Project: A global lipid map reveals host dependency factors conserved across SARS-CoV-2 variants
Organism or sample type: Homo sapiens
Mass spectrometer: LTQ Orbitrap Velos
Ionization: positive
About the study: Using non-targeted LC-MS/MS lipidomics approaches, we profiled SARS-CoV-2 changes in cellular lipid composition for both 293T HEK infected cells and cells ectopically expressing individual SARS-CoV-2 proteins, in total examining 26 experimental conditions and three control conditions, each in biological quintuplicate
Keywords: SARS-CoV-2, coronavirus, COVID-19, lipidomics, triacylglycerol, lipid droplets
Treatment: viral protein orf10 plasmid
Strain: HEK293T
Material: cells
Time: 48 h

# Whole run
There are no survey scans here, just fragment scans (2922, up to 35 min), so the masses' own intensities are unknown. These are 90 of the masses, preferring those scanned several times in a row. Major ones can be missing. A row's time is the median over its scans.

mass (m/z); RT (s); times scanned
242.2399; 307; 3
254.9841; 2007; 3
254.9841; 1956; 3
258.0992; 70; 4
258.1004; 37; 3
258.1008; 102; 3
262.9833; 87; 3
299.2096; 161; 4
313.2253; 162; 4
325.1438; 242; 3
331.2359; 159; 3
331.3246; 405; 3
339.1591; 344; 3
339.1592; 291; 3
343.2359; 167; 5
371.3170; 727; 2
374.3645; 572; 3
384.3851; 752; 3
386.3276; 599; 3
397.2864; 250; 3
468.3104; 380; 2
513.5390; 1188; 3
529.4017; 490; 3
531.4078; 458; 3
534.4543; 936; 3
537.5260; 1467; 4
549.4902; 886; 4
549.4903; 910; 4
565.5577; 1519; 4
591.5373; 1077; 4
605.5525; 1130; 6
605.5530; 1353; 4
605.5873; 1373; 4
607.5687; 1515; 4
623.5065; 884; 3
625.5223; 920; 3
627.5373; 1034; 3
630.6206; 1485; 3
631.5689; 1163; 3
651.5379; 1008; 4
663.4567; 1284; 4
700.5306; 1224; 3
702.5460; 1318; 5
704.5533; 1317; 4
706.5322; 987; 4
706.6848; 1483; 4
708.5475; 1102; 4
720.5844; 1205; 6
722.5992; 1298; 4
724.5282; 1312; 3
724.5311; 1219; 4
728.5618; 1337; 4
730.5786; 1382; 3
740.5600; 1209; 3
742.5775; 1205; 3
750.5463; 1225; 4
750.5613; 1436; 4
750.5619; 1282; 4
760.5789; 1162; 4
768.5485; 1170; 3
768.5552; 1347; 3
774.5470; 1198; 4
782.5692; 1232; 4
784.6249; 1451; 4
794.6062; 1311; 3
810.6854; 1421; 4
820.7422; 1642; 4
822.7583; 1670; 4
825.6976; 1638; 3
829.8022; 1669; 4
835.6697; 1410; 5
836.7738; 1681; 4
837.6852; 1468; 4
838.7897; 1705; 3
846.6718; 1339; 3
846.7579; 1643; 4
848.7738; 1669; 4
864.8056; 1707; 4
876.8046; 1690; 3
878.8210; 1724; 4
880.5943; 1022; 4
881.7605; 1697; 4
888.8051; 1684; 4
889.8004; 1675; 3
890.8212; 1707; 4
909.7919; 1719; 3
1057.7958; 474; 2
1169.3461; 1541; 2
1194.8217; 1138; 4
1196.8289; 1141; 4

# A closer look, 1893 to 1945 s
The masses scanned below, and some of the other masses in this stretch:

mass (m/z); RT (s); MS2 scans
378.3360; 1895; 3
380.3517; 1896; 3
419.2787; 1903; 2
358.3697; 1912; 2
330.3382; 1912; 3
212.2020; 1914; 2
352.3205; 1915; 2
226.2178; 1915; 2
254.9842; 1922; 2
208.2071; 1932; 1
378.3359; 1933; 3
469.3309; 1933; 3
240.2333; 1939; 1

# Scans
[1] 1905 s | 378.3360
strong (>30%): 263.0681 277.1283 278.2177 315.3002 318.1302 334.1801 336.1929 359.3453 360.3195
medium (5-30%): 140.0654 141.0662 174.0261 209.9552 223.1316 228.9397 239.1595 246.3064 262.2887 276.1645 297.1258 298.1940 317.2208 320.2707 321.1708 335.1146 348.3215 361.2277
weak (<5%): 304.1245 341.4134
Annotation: Ion formula probably C22H45NNaO2+. Another ion of the same compound would help confirm this. Much of the strong signal is not assigned to this ion.

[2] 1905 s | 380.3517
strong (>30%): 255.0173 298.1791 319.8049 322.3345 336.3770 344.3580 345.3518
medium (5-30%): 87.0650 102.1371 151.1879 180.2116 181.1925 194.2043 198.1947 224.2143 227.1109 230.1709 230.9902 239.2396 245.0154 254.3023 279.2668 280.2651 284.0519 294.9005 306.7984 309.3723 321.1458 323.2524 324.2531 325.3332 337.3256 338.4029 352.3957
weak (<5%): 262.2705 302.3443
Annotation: Ion formula probably C22H47NNaO2+. Another ion of the same compound would help confirm this. Much of the strong signal is not assigned to this ion.

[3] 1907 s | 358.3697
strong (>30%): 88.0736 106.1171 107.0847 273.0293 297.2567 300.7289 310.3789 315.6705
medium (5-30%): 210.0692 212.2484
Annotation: Ion formula probably C22H48NO2+.

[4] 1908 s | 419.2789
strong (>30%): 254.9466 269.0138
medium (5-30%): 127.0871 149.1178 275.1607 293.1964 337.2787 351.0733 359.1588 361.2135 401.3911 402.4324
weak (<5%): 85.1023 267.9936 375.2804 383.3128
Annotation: Small ions: 149.1178 C7H17O3+, 127.0871 C6H11N2O+. No confident formula. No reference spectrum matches.

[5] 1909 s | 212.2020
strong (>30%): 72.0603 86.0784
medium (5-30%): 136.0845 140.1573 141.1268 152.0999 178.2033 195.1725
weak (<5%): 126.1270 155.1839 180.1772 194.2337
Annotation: Composition C13H26NO+; not identified further. This scan alone may not settle the call. Much of the strong signal is not assigned to this ion.

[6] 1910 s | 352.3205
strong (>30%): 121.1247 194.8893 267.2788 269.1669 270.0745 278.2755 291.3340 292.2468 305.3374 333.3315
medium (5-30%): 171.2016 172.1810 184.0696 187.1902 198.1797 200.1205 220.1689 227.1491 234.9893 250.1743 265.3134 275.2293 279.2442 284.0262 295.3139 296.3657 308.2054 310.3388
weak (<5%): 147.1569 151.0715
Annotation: Ion formula probably C20H43NNaO2+. Another ion of the same compound would help confirm this. Much of the strong signal is not assigned to this ion.

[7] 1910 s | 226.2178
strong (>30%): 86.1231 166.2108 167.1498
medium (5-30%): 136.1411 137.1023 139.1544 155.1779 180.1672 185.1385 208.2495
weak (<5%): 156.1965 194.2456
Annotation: Ion formula probably C14H28NO+. This scan alone may not settle the call. Much of the strong signal is not assigned to this ion.

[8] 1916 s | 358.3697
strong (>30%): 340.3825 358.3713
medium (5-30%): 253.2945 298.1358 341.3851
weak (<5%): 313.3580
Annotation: Composition C22H48NO2+; not identified further. This scan alone may not settle the call. Much of the strong signal is not assigned to this ion.

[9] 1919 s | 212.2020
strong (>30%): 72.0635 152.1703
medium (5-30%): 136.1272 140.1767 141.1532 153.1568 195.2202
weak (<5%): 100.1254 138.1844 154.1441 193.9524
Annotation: Ion formula probably C13H26NO+. This scan alone may not settle the call. Much of the strong signal is not assigned to this ion.

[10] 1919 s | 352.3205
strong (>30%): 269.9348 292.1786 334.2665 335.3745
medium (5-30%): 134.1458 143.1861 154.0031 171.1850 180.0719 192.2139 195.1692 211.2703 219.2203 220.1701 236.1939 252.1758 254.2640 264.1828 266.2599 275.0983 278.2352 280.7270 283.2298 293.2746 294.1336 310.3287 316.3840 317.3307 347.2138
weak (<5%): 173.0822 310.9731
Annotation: Ion formula probably C20H43NNaO2+. Another ion of the same compound would help confirm this. Much of the strong signal is not assigned to this ion.

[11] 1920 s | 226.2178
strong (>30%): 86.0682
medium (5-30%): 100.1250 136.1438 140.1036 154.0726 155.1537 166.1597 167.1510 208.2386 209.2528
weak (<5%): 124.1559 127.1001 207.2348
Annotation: Ion formula probably C14H28NO+. This scan alone may not settle the call. Much of the strong signal is not assigned to this ion.

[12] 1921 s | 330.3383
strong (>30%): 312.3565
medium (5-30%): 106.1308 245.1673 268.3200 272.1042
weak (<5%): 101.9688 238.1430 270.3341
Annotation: Ion formula probably C20H44NO2+. Much of the strong signal is not assigned to this ion.

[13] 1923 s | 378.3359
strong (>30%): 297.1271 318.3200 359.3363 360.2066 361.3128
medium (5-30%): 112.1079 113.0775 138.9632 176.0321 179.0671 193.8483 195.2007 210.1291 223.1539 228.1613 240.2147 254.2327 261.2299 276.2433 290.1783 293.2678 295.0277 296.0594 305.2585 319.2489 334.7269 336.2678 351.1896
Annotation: Ion formula probably C22H45NNaO2+. Another ion of the same compound would help confirm this. Much of the strong signal is not assigned to this ion.

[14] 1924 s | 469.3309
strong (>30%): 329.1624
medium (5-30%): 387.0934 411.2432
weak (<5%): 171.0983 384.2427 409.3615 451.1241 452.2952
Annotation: Ion formula probably C28H46NaO4+. This scan alone may not settle the call. Much of the strong signal is not assigned to this ion.

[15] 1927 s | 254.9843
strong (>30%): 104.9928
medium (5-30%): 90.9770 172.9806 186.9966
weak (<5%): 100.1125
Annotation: Probably not a sample metabolite as such: salt cluster ion, C5H7O6Na4+.

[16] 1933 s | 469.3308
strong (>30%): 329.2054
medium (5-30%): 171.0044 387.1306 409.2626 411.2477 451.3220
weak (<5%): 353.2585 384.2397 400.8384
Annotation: Ion formula probably C28H46NaO4+. This scan alone may not settle the call.

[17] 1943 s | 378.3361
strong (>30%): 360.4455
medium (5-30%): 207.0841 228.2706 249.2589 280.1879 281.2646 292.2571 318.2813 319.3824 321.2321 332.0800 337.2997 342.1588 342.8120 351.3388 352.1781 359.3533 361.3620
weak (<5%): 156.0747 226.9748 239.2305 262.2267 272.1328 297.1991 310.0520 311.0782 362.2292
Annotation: Ion formula probably C22H45NNaO2+. Another ion of the same compound would help confirm this. Much of the strong signal is not assigned to this ion.

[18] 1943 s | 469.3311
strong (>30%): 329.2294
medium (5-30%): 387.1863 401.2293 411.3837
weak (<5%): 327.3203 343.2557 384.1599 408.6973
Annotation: Ion formula probably C28H46NaO4+. This scan alone may not settle the call.

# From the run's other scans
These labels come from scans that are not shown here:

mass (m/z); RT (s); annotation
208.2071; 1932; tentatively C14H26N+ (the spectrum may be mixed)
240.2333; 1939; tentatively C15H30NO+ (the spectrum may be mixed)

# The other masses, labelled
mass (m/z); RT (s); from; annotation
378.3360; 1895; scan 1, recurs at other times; tentatively C22H45NNaO2+ (the spectrum may be mixed) (perhaps background, or a peak's tail)
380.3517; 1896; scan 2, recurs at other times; tentatively C22H47NNaO2+ (the spectrum may be mixed) (perhaps background, or a peak's tail)
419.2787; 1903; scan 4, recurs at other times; not assigned (perhaps background, or a peak's tail)
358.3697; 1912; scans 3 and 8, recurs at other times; tentatively C22H48NO2+ (perhaps background, or a peak's tail)
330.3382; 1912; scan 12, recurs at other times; tentatively C20H44NO2+ (the spectrum may be mixed) (perhaps background, or a peak's tail)
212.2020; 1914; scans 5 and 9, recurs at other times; probably C13H26NO+ (the spectrum may be mixed) (perhaps background, or a peak's tail)
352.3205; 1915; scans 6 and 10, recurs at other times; tentatively C20H43NNaO2+ (the spectrum may be mixed) (perhaps background, or a peak's tail)
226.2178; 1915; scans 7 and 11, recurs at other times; tentatively C14H28NO+ (the spectrum may be mixed) (perhaps background, or a peak's tail)
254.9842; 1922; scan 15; probably a salt cluster ion
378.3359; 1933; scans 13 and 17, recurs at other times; tentatively C22H45NNaO2+ (the spectrum may be mixed) (perhaps background, or a peak's tail)
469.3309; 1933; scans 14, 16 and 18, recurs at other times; tentatively C28H46NaO4+ (the spectrum may be mixed) (perhaps background, or a peak's tail)